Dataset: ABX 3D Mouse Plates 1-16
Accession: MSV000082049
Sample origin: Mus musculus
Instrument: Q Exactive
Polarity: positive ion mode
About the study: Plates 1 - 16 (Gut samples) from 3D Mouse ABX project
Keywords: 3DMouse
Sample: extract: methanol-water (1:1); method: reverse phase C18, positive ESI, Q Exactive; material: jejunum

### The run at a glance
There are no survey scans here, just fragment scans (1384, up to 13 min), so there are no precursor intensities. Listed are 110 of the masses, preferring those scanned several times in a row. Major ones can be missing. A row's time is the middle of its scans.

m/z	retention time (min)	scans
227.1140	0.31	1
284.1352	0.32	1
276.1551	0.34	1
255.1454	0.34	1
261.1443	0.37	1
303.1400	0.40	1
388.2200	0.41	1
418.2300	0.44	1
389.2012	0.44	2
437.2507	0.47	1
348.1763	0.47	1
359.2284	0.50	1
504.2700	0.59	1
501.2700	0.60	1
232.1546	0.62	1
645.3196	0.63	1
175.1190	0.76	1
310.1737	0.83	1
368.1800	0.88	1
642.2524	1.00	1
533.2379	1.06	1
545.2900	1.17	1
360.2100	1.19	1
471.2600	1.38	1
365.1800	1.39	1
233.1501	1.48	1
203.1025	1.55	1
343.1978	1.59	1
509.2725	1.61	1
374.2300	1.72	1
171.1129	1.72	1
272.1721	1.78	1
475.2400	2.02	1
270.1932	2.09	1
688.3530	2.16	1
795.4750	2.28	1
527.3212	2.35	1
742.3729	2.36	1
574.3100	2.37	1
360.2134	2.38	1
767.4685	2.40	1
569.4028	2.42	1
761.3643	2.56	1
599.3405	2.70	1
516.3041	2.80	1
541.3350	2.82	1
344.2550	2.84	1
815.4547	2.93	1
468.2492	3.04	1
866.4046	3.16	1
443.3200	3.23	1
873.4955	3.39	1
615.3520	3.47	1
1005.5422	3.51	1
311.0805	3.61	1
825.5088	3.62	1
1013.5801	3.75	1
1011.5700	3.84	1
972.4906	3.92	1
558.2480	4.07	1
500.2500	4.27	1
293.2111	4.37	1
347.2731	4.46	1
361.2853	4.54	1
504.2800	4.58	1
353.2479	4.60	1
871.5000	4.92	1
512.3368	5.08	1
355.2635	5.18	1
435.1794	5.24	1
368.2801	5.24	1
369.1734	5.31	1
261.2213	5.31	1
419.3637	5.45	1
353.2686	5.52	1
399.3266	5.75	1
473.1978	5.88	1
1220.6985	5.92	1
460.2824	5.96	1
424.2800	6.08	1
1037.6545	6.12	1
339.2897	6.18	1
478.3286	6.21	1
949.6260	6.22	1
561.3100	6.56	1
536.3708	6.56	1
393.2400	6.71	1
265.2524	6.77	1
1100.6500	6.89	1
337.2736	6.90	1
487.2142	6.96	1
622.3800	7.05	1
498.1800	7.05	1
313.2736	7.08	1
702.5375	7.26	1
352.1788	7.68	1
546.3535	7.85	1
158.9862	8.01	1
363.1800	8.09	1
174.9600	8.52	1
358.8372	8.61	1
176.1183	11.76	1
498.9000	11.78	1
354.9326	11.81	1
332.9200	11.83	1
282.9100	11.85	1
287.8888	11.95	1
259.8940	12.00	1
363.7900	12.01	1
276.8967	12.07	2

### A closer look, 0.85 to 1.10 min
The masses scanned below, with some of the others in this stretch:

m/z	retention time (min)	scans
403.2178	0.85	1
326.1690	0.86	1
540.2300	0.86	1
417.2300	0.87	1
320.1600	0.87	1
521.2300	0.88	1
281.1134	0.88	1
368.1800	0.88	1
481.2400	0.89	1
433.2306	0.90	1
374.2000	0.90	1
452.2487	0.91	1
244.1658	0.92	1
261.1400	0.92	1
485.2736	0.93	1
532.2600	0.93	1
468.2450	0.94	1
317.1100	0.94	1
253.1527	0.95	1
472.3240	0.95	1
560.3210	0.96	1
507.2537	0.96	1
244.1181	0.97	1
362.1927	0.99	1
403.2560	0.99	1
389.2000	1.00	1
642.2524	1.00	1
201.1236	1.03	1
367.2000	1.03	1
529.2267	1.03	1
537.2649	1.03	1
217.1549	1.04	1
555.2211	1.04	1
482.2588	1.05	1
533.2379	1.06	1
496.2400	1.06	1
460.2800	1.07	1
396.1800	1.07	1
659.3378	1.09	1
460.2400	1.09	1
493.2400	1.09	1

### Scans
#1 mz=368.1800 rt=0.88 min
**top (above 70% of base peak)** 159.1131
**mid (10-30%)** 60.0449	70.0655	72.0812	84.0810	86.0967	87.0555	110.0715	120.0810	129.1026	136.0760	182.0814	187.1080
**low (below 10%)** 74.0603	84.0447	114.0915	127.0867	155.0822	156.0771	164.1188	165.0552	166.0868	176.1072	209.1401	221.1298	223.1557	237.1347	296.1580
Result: C15H27N3NaO6+; most likely C15H27N3O6 as [M+Na]+. No structure assigned. Another ion of the same compound would help confirm this. (p = 0.89).
Fragment ions:
  60.0449 C2H6NO+
  70.0655 C4H8N+
  72.0812 C4H10N+
  74.0603 C3H8NO+
  84.0447 C4H6NO+
  84.0810 C5H10N+
  86.0967 C5H12N+
  87.0555 C3H7N2O+
  110.0715 C5H8N3+
  114.0915 C6H12NO+
  120.0810 C8H10N+
  127.0867 C6H11N2O+
  136.0760 C8H10NO+
  155.0822 C7H11N2O2+
  156.0771 C6H10N3O2+
  159.1131 C7H15N2O2+
  165.0552 C9H9O3+
  176.1072 C11H14NO+
  182.0814 C9H12NO3+ (loss of C6H15N2NaO3)
  187.1080 C8H15N2O3+ (loss of C7H12NNaO3)
  237.1347 C10H21O6+ (loss of C5H6N3Na)
  296.1580 C12H23N3NaO4+ (loss of C3H4O2)

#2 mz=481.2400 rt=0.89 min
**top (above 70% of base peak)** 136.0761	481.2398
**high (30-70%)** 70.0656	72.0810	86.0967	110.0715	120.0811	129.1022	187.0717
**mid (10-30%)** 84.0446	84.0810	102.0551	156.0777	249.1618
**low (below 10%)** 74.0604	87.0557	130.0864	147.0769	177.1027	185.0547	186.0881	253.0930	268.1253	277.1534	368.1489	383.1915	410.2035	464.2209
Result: Small ions: 147.0769 C5H11N2O3+, 136.0761 C8H10NO+, 130.0864 C6H12NO2+, 120.0811 C8H10N+, 110.0715 C5H8N3+, 102.0551 C4H8NO2+, 87.0557 C3H7N2O+, 86.0967 C5H12N+, 84.0810 C5H10N+, 84.0446 C4H6NO+, 74.0604 C3H8NO+, 72.0810 C4H10N+, 70.0656 C4H8N+. No formula scored well. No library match.

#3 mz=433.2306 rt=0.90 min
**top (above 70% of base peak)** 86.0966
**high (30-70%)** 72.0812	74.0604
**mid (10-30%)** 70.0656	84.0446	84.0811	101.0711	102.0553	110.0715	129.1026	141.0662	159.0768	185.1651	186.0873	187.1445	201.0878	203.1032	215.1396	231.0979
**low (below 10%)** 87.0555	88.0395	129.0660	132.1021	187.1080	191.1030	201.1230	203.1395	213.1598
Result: Ion formula probably C18H33N4O8+. (p = 0.69).
Fragment ions:
  70.0656 C4H8N+
  72.0812 C4H10N+
  74.0604 C3H8NO+
  84.0446 C4H6NO+
  84.0811 C5H10N+
  86.0966 C5H12N+
  87.0555 C3H7N2O+
  88.0395 C3H6NO2+
  101.0711 C4H9N2O+
  102.0553 C4H8NO2+
  110.0715 C5H8N3+
  129.0660 C5H9N2O2+
  132.1021 C6H14NO2+
  141.0662 C6H9N2O2+
  159.0768 C6H11N2O3+
  185.1651 C10H21N2O+
  186.0873 C7H12N3O3+
  187.1080 C8H15N2O3+
  187.1445 C9H19N2O2+
  191.1030 C7H15N2O4+
  201.0878 C8H13N2O4+
  201.1230 C9H17N2O3+
  203.1032 C8H15N2O4+
  203.1395 C9H19N2O3+
  213.1598 C11H21N2O2+
  215.1396 C10H19N2O3+
  231.0979 C9H15N2O5+

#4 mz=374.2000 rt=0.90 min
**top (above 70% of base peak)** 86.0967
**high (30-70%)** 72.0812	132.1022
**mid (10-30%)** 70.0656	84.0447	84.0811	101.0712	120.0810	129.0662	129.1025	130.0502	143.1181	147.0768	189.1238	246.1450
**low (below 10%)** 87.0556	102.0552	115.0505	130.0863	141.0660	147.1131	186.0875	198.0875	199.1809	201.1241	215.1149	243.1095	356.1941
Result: Small ions: 147.1131 C6H15N2O2+, 147.0768 C5H11N2O3+, 143.1181 C7H15N2O+, 141.0660 C6H9N2O2+, 132.1022 C6H14NO2+, 130.0863 C6H12NO2+, 130.0502 C5H8NO3+, 129.0662 C5H9N2O2+, 120.0810 C8H10N+, 115.0505 C4H7N2O2+, 102.0552 C4H8NO2+, 101.0712 C4H9N2O+, 87.0556 C3H7N2O+, 86.0967 C5H12N+, 84.0811 C5H10N+, 84.0447 C4H6NO+, 72.0812 C4H10N+, 70.0656 C4H8N+. No formula scored well. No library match.

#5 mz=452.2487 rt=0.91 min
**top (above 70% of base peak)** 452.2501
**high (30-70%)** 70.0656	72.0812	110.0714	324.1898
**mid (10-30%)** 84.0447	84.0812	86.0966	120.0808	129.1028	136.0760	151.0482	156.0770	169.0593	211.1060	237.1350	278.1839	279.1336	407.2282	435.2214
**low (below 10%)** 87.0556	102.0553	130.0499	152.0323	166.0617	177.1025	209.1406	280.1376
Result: C19H35N5NaO6+; most likely C19H35N5O6 as [M+Na]+. No structure assigned. (p = 0.74).
Fragment ions:
  70.0656 C4H8N+
  72.0812 C4H10N+
  84.0447 C4H6NO+
  84.0812 C5H10N+
  86.0966 C5H12N+
  87.0556 C3H7N2O+
  102.0553 C4H8NO2+
  110.0714 C5H8N3+
  120.0808 C8H10N+
  130.0499 C5H8NO3+
  136.0760 C8H10NO+
  151.0482 C5H8N2NaO2+
  152.0323 C5H7NNaO3+
  156.0770 C6H10N3O2+
  166.0617 C7H8N3O2+
  169.0593 C5H10N2NaO3+
  177.1025 C10H13N2O+
  209.1406 C10H17N4O+
  211.1060 C8H16N2NaO3+
  237.1350 C11H17N4O2+
  279.1336 C14H19N2O4+
  324.1898 C14H27N3NaO4+ (loss of C5H8N2O2)
  407.2282 C18H32N4NaO5+ (loss of CH3NO)
  435.2214 C19H32N4NaO6+ (loss of NH3)
  452.2501 C19H35N5NaO6+ (precursor)

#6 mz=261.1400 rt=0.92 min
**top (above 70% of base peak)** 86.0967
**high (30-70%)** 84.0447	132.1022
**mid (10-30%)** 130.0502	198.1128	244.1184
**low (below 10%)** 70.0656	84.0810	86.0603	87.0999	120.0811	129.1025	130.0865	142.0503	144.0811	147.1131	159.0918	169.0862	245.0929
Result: Small ions: 147.1131 C6H15N2O2+, 132.1022 C6H14NO2+, 86.0967 C5H12N+, 84.0810 C5H10N+, 84.0447 C4H6NO+. No formula scored well. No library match.

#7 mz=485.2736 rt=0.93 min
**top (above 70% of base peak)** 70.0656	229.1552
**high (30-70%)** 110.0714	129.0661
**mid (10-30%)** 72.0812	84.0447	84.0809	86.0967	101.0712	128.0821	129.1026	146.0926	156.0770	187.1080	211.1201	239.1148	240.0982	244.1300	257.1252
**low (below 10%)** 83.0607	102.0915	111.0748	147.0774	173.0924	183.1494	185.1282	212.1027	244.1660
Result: C21H37N6O7+; most likely C21H36N6O7 as [M+H]+. No structure assigned. (p = 0.97). Likely class: Polypeptides.
Fragment ions:
  70.0656 C4H8N+
  72.0812 C4H10N+
  83.0607 C4H7N2+
  84.0447 C4H6NO+
  84.0809 C5H10N+
  86.0967 C5H12N+
  101.0712 C4H9N2O+
  102.0915 C5H12NO+
  110.0714 C5H8N3+
  128.0821 C5H10N3O+
  129.0661 C5H9N2O2+
  146.0926 C5H12N3O2+
  147.0774 C5H11N2O3+
  156.0770 C6H10N3O2+
  173.0924 C7H13N2O3+
  183.1494 C10H19N2O+
  185.1282 C9H17N2O2+
  187.1080 C8H15N2O3+
  211.1201 C9H15N4O2+
  212.1027 C9H14N3O3+
  229.1552 C11H21N2O3+
  239.1148 C10H15N4O3+
  240.0982 C10H14N3O4+
  244.1300 C10H18N3O4+
  244.1660 C11H22N3O3+
  257.1252 C10H17N4O4+
Chance of each structure for C21H36N6O7 [M+H]+:
  CCC(C)C(NC(=O)C1CCCN1C(=O)C(CCC(N)=O)NC(=O)C(N)CCC(N)=O)C(=O)O (in silico) 11%
  CC(C)CC(NC(=O)C1CCCN1C(=O)C(CCC(N)=O)NC(=O)C(N)CCC(N)=O)C(=O)O (in silico) 6%
  not listed 83%

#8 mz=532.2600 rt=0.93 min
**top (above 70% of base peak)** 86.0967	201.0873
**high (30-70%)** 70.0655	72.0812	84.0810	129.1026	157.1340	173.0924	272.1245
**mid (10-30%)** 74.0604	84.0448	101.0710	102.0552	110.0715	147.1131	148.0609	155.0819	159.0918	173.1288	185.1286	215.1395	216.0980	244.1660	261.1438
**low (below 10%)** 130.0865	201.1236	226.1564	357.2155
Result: C22H38N5O10+; most likely C22H37N5O10 as [M+H]+. No structure assigned. This scan alone may not settle the call. (p = 0.77).
Fragment ions:
  70.0655 C4H8N+
  72.0812 C4H10N+
  74.0604 C3H8NO+
  84.0448 C4H6NO+
  84.0810 C5H10N+
  86.0967 C5H12N+
  101.0710 C4H9N2O+
  102.0552 C4H8NO2+
  110.0715 C5H8N3+
  130.0865 C6H12NO2+
  147.1131 C6H15N2O2+
  148.0609 C5H10NO4+
  155.0819 C7H11N2O2+
  157.1340 C8H17N2O+
  159.0918 C10H11N2+
  173.0924 C7H13N2O3+
  173.1288 C8H17N2O2+
  185.1286 C9H17N2O2+
  201.0873 C8H13N2O4+
  201.1236 C9H17N2O3+
  215.1395 C10H19N2O3+
  216.0980 C8H14N3O4+
  244.1660 C11H22N3O3+
  272.1245 C11H18N3O5+

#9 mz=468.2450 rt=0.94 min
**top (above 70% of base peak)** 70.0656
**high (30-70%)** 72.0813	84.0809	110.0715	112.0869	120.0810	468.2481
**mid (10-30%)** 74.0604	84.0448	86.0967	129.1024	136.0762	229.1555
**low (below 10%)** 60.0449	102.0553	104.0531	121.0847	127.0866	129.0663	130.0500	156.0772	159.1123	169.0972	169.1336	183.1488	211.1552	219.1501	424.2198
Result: Ion formula C21H34N5O7+; adduct and structure open. Another ion of the same compound would help confirm this. (p = 0.95).
Fragment ions:
  60.0449 C2H6NO+
  70.0656 C4H8N+
  72.0813 C4H10N+
  74.0604 C3H8NO+
  84.0448 C4H6NO+
  84.0809 C5H10N+
  86.0967 C5H12N+
  102.0553 C4H8NO2+
  110.0715 C5H8N3+
  112.0869 C5H10N3+
  120.0810 C8H10N+
  127.0866 C6H11N2O+
  129.0663 C5H9N2O2+
  130.0500 C5H8NO3+
  136.0762 C8H10NO+
  156.0772 C6H10N3O2+
  159.1123 C7H15N2O2+
  169.0972 C8H13N2O2+
  169.1336 C9H17N2O+
  183.1488 C10H19N2O+
  211.1552 C10H19N4O+
  219.1501 C13H19N2O+
  229.1555 C11H21N2O3+
  424.2198 C19H30N5O6+ (loss of C2H4O)
  468.2481 C21H34N5O7+ (precursor)

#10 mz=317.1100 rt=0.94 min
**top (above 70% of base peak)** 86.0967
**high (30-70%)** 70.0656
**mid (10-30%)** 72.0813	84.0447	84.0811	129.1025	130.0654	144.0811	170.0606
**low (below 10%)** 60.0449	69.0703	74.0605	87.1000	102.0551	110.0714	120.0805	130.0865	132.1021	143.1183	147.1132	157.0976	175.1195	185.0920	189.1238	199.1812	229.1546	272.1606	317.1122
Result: Ion formula probably C14H18N2NaO5+. This scan alone may not settle the call. (p = 0.73).
Fragment ions:
  60.0449 C2H6NO+
  69.0703 C5H9+
  70.0656 C4H8N+
  72.0813 C4H10N+
  84.0447 C4H6NO+
  84.0811 C5H10N+
  86.0967 C5H12N+
  102.0551 C4H8NO2+
  120.0805 C8H10N+ (loss of C6H8NNaO5)
  130.0654 C9H8N+ (loss of C5H10NNaO5)
  130.0865 C6H12NO2+ (loss of C8H6NNaO3)
  132.1021 C6H14NO2+ (loss of C8H4NNaO3)
  143.1183 C7H15N2O+ (loss of C7H3NaO4)
  144.0811 C10H10N+ (loss of C4H8NNaO5)
  147.1132 C6H15N2O2+ (loss of C8H3NaO3)
  157.0976 C7H13N2O2+ (loss of C7H5NaO3)
  170.0606 C11H8NO+
  185.0920 C8H13N2O3+ (loss of C6H5NaO2)
  317.1122 C14H18N2NaO5+ (precursor)
Chance of each structure for C14H18N2O5 [M+Na]+:
  Glutamylphenylalanine, NC(CCC(=O)NC(Cc1ccccc1)C(=O)O)C(=O)O 21%
  4-amino-4-[(1-carboxy-2-phenylethyl)carbamoyl]butanoic acid, NC(CCC(=O)O)C(=O)NC(Cc1ccccc1)C(=O)O 3%
  not listed 76%

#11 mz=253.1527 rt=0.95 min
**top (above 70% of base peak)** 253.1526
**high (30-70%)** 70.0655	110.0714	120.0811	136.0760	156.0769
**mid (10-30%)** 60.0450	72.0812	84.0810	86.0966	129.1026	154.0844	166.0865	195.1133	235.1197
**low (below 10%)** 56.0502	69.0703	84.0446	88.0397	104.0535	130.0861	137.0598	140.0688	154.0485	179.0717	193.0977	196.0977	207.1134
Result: C11H22N2NaO3+; most likely C11H22N2O3 as [M+Na]+. No structure assigned. (p = 0.76).
Fragment ions:
  56.0502 C3H6N+ (loss of C8H16NNaO3)
  60.0450 C2H6NO+ (loss of C9H16NNaO2)
  69.0703 C5H9+ (loss of C6H13N2NaO3)
  70.0655 C4H8N+ (loss of C7H14NNaO3)
  72.0812 C4H10N+ (loss of C7H12NNaO3)
  84.0446 C4H6NO+ (loss of C7H16NNaO2)
  84.0810 C5H10N+ (loss of C6H12NNaO3)
  86.0966 C5H12N+ (loss of C6H10NNaO3)
  88.0397 C3H6NO2+ (loss of C8H16NNaO)
  120.0811 C8H10N+
  130.0861 C6H12NO2+ (loss of C5H10NNaO)
  136.0760 C8H10NO+
  137.0598 C8H9O2+
  140.0688 C5H11NNaO2+ (loss of C6H11NO)
  154.0485 C5H9NNaO3+ (loss of C6H13N)
  154.0844 C6H13NNaO2+ (loss of C5H9NO)
  166.0865 C9H12NO2+
  253.1526 C11H22N2NaO3+ (precursor)

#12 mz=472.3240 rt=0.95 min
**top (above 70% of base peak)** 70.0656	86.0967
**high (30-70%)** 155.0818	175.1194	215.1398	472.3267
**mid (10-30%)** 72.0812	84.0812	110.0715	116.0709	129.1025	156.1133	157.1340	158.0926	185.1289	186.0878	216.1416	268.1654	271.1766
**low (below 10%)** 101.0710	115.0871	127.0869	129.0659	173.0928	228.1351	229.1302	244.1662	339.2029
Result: C21H42N7O5+; most likely C21H41N7O5 as [M+H]+. No structure assigned. This scan alone may not settle the call. (p = 0.88).
Fragment ions:
  70.0656 C4H8N+
  72.0812 C4H10N+
  84.0812 C5H10N+
  86.0967 C5H12N+
  101.0710 C4H9N2O+
  110.0715 C5H8N3+
  115.0871 C5H11N2O+
  116.0709 C5H10NO2+
  127.0869 C6H11N2O+
  129.0659 C5H9N2O2+
  155.0818 C7H11N2O2+
  156.1133 C7H14N3O+
  157.1340 C8H17N2O+
  158.0926 C6H12N3O2+
  173.0928 C7H13N2O3+
  175.1194 C6H15N4O2+
  185.1289 C9H17N2O2+
  186.0878 C7H12N3O3+
  215.1398 C10H19N2O3+
  228.1351 C10H18N3O3+
  229.1302 C9H17N4O3+
  244.1662 C11H22N3O3+
  268.1654 C13H22N3O3+
  271.1766 C12H23N4O3+
  339.2029 C16H27N4O4+ (loss of C5H15N3O)
  472.3267 C21H42N7O5+ (precursor)

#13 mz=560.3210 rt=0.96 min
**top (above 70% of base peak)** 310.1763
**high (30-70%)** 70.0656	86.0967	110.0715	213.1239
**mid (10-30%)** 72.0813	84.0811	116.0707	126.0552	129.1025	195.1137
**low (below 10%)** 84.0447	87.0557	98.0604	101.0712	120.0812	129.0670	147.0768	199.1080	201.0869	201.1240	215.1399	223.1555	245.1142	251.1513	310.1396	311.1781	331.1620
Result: C27H42N7O6+; most likely C27H41N7O6 as [M+H]+. No structure assigned. (p = 0.80).
Fragment ions:
  70.0656 C4H8N+
  72.0813 C4H10N+
  84.0447 C4H6NO+
  84.0811 C5H10N+
  86.0967 C5H12N+
  98.0604 C5H8NO+
  101.0712 C4H9N2O+
  110.0715 C5H8N3+
  116.0707 C5H10NO2+
  126.0552 C6H8NO2+
  195.1137 C10H15N2O2+
  201.1240 C9H17N2O3+
  213.1239 C10H17N2O3+
  215.1399 C10H19N2O3+
  223.1555 C11H19N4O+
  310.1763 C15H24N3O4+

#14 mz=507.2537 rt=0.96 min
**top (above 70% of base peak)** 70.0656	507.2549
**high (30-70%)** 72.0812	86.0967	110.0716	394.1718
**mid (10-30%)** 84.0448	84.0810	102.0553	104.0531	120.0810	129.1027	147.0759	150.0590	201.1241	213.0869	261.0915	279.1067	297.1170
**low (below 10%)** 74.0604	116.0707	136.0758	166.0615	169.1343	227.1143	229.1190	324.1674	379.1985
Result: Elutes with scan 7, and the two masses fit one molecule, C21H36N6O7, as [M+H]+ there and [M+Na]+ here. That would make the ion C21H36N6NaO7+.
Fragment ions:
  70.0656 C4H8N+
  72.0812 C4H10N+
  74.0604 C3H8NO+
  84.0448 C4H6NO+
  84.0810 C5H10N+
  86.0967 C5H12N+
  102.0553 C4H8NO2+
  110.0716 C5H8N3+
  116.0707 C5H10NO2+
  120.0810 C8H10N+
  136.0758 C8H10NO+
  147.0759 C5H11N2O3+
  166.0615 C7H8N3O2+
  169.1343 C9H17N2O+
  201.1241 C9H17N2O3+
  227.1143 C9H15N4O3+
  279.1067 C10H16N4NaO4+
  379.1985 C18H27N4O5+ (loss of C3H9N2NaO2)
  507.2549 C21H36N6NaO7+ (precursor)

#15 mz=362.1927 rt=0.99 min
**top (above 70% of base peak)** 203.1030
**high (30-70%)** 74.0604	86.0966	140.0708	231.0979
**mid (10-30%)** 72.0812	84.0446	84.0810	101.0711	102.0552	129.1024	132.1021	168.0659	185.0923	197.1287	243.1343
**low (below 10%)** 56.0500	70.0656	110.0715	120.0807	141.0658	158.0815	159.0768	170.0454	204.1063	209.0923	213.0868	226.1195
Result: C15H28N3O7+; most likely C15H27N3O7 as [M+H]+. No structure assigned. (p = 0.99). Likely class: Polypeptides.
Fragment ions:
  56.0500 C3H6N+
  70.0656 C4H8N+
  72.0812 C4H10N+
  74.0604 C3H8NO+
  84.0446 C4H6NO+
  84.0810 C5H10N+
  86.0966 C5H12N+
  101.0711 C4H9N2O+
  102.0552 C4H8NO2+
  110.0715 C5H8N3+
  120.0807 C8H10N+
  132.1021 C6H14NO2+
  140.0708 C7H10NO2+
  141.0658 C6H9N2O2+
  158.0815 C7H12NO3+
  159.0768 C6H11N2O3+
  168.0659 C8H10NO3+ (loss of C7H18N2O4)
  170.0454 C7H8NO4+ (loss of C8H20N2O3)
  185.0923 C8H13N2O3+ (loss of C7H15NO4)
  197.1287 C10H17N2O2+ (loss of C5H11NO5)
  203.1030 C8H15N2O4+ (loss of C7H13NO3)
  213.0868 C9H13N2O4+ (loss of C6H15NO3)
  226.1195 C10H16N3O3+ (loss of C5H12O4)
  231.0979 C9H15N2O5+ (loss of C6H13NO2)
  243.1343 C11H19N2O4+ (loss of C4H9NO3)
Chance of each structure for C15H27N3O7 [M+H]+:
  Thr-Glu-Leu, CC(C)CC(NC(=O)C(CCC(=O)O)NC(=O)C(N)C(C)O)C(=O)O 25%
  Thr-Glu-Ile, CCC(C)C(NC(=O)C(CCC(=O)O)NC(=O)C(N)C(C)O)C(=O)O 9%
  not listed 66%

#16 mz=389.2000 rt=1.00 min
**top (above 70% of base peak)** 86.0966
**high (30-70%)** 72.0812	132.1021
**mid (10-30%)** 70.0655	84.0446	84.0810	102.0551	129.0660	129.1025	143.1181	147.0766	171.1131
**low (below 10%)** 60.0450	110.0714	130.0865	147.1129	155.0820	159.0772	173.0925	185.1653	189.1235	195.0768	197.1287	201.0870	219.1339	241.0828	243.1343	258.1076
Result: Small ions: 173.0925 C7H13N2O3+, 171.1131 C8H15N2O2+, 159.0772 C6H11N2O3+, 155.0820 C7H11N2O2+, 147.1129 C6H15N2O2+, 147.0766 C5H11N2O3+, 143.1181 C7H15N2O+, 132.1021 C6H14NO2+, 130.0865 C6H12NO2+, 129.0660 C5H9N2O2+, 110.0714 C5H8N3+, 102.0551 C4H8NO2+, 86.0966 C5H12N+, 84.0810 C5H10N+, 84.0446 C4H6NO+, 72.0812 C4H10N+, 70.0655 C4H8N+, 60.0450 C2H6NO+. No formula scored well. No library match.

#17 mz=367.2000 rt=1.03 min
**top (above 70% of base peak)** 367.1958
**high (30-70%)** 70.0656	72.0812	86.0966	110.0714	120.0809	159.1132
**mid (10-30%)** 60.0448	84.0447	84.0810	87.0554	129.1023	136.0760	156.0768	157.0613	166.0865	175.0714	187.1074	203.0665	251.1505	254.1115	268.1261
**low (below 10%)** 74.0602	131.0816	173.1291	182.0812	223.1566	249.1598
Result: Small ions: 173.1291 C8H17N2O2+, 159.1132 C7H15N2O2+, 157.0613 C6H9N2O3+, 156.0768 C6H10N3O2+, 136.0760 C8H10NO+, 131.0816 C5H11N2O2+, 120.0809 C8H10N+, 110.0714 C5H8N3+, 87.0554 C3H7N2O+, 86.0966 C5H12N+, 84.0810 C5H10N+, 84.0447 C4H6NO+, 74.0602 C3H8NO+, 72.0812 C4H10N+, 70.0656 C4H8N+, 60.0448 C2H6NO+. No formula scored well. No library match.

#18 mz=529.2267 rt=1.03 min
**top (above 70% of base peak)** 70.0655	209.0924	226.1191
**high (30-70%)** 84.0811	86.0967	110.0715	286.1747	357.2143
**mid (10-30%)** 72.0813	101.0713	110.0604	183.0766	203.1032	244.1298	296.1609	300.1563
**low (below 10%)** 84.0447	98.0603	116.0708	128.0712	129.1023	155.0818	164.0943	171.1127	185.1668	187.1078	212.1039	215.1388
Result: Small ions: 155.0818 C7H11N2O2+, 128.0712 C6H10NO2+, 116.0708 C5H10NO2+, 110.0715 C5H8N3+, 110.0604 C6H8NO+, 101.0713 C4H9N2O+, 98.0603 C5H8NO+, 86.0967 C5H12N+, 84.0811 C5H10N+, 84.0447 C4H6NO+, 72.0813 C4H10N+, 70.0655 C4H8N+. No formula scored well. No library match.

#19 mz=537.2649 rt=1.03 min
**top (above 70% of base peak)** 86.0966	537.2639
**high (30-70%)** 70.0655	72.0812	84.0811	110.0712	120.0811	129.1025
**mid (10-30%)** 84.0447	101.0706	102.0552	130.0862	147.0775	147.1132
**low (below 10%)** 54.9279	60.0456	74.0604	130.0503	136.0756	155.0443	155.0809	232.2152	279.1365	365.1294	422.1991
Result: C22H38N6NaO8+; most likely C22H38N6O8 as [M+Na]+. No structure assigned. Another ion of the same compound would help confirm this. (p = 0.73).
Fragment ions:
  70.0655 C4H8N+
  72.0812 C4H10N+
  74.0604 C3H8NO+
  84.0447 C4H6NO+
  84.0811 C5H10N+
  86.0966 C5H12N+
  101.0706 C4H9N2O+
  102.0552 C4H8NO2+
  110.0712 C5H8N3+
  120.0811 C8H10N+
  130.0503 C5H8NO3+
  130.0862 C6H12NO2+
  136.0756 C8H10NO+
  147.1132 C6H15N2O2+
  155.0809 C7H11N2O2+
  537.2639 C22H38N6NaO8+ (precursor)

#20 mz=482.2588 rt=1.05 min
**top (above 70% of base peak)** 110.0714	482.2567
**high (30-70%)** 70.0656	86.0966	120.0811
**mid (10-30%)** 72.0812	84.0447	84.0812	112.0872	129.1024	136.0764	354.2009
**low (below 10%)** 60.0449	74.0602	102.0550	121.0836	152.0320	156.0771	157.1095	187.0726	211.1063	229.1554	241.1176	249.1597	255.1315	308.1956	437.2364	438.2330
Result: Ion formula probably C20H37N5NaO7+. (p = 0.75).
Fragment ions:
  60.0449 C2H6NO+
  70.0656 C4H8N+
  72.0812 C4H10N+
  74.0602 C3H8NO+
  84.0447 C4H6NO+
  84.0812 C5H10N+
  86.0966 C5H12N+
  102.0550 C4H8NO2+
  110.0714 C5H8N3+
  112.0872 C5H10N3+
  120.0811 C8H10N+
  136.0764 C8H10NO+
  152.0320 C5H7NNaO3+
  156.0771 C6H10N3O2+
  157.1095 C6H13N4O+
  211.1063 C8H16N2NaO3+
  229.1554 C11H21N2O3+
  249.1597 C14H21N2O2+
  255.1315 C10H20N2NaO4+
  308.1956 C14H27N3NaO3+ (loss of C6H10N2O4)
  354.2009 C15H29N3NaO5+ (loss of C5H8N2O2)
  437.2364 C19H34N4NaO6+ (loss of CH3NO)
  438.2330 C18H33N5NaO6+ (loss of C2H4O)
  482.2567 C20H37N5NaO7+ (precursor)

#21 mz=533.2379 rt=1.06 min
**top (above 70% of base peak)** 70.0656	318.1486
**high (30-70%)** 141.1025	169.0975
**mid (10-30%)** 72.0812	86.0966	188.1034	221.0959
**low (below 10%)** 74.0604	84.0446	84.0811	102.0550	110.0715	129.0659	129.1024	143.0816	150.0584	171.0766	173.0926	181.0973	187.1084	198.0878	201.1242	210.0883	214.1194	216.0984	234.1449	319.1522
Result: C21H37N6O8S+; most likely C21H36N6O8S as [M+H]+. No structure assigned. (p = 0.76).
Fragment ions:
  70.0656 C4H8N+
  72.0812 C4H10N+
  74.0604 C3H8NO+
  84.0811 C5H10N+
  86.0966 C5H12N+
  102.0550 C4H8NO2+
  129.0659 C5H9N2O2+
  141.1025 C7H13N2O+
  143.0816 C6H11N2O2+
  150.0584 C5H12NO2S+
  169.0975 C8H13N2O2+
  171.0766 C7H11N2O3+
  181.0973 C9H13N2O2+
  188.1034 C7H14N3O3+
  216.0984 C8H14N3O4+
  234.1449 C9H20N3O4+
  318.1486 C13H24N3O4S+
Chance of each structure for C21H36N6O8S [M+H]+:
  CSCCC(NC(=O)C(C)NC(=O)C1CCCN1C(=O)C(NC(=O)C(N)CC(N)=O)C(C)O)C(=O)O (in silico) 11%
  not listed 89%

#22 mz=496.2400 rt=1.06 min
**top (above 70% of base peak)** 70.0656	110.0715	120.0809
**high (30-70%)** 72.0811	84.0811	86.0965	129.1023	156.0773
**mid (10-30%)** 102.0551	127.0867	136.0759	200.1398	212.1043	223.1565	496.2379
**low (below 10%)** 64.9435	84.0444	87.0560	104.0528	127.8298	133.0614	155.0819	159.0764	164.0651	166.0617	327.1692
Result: Ion formula probably C22H34N5O8+. This spectrum alone may not be enough to confirm it. (p = 0.57).
Fragment ions:
  70.0656 C4H8N+
  72.0811 C4H10N+
  84.0444 C4H6NO+
  84.0811 C5H10N+
  86.0965 C5H12N+
  87.0560 C3H7N2O+
  102.0551 C4H8NO2+
  110.0715 C5H8N3+
  120.0809 C8H10N+
  127.0867 C6H11N2O+
  133.0614 C4H9N2O3+
  136.0759 C8H10NO+
  155.0819 C7H11N2O2+
  156.0773 C6H10N3O2+
  159.0764 C6H11N2O3+
  166.0617 C7H8N3O2+
  200.1398 C9H18N3O2+
  212.1043 C11H16O4+•
  223.1565 C11H19N4O+
  496.2379 C22H34N5O8+ (precursor)
Chance of each structure for C22H33N5O8 [M+H]+:
  CC(C)C(NC(=O)C(N)CO)C(=O)NC(CO)C(=O)NC(Cc1ccccc1)C(=O)NCC(=O)O (in silico) 12%
  not listed 88%

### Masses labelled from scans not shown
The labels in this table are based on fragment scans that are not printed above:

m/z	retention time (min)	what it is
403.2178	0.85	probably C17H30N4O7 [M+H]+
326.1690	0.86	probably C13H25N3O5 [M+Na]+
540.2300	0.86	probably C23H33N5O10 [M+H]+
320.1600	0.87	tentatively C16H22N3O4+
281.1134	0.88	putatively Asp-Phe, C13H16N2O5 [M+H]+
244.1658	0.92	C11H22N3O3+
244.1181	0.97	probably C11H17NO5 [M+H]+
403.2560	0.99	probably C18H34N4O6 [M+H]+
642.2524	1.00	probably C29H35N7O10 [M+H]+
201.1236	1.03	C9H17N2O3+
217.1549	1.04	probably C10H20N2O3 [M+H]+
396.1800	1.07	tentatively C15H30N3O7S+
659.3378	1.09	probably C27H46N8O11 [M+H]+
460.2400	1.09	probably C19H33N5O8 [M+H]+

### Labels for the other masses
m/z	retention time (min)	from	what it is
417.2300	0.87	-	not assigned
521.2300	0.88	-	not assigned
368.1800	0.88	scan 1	probably C15H27N3O6 [M+Na]+
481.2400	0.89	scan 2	not assigned
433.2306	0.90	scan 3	tentatively C18H33N4O8+
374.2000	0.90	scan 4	not assigned
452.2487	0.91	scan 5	probably C19H35N5O6 [M+Na]+
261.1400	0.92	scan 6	not assigned
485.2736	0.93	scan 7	probably C21H36N6O7 [M+H]+
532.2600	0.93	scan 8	probably C22H37N5O10 [M+H]+
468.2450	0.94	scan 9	probably C21H34N5O7+
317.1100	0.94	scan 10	tentatively C14H18N2NaO5+
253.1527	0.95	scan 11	probably C11H22N2O3 [M+Na]+
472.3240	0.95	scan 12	probably C21H41N7O5 [M+H]+
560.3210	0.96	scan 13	probably C27H41N7O6 [M+H]+
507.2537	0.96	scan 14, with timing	probably [M+Na]+ of the molecule that gives 485.2736 (C21H36N6O7)
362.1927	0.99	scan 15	probably C15H27N3O7 [M+H]+
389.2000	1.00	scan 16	not assigned
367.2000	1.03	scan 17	not assigned
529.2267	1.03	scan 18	not assigned
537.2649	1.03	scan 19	probably C22H38N6O8 [M+Na]+
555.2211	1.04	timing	probably [M+Na]+ of the molecule that gives 533.2379 (C21H36N6O8S)
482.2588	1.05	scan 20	tentatively C20H37N5NaO7+
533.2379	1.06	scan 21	probably C21H36N6O8S [M+H]+
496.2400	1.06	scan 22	tentatively C22H34N5O8+
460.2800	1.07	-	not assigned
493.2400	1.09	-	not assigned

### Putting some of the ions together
- At 0.93 min, 2 masses probably come from one molecule, C21H36N6O7: 485.2736 [M+H]+ and 507.2537 [M+Na]+.
- At 1.06 min, 2 masses probably come from one molecule, C21H36N6O8S: 533.2379 [M+H]+ and 555.2211 [M+Na]+.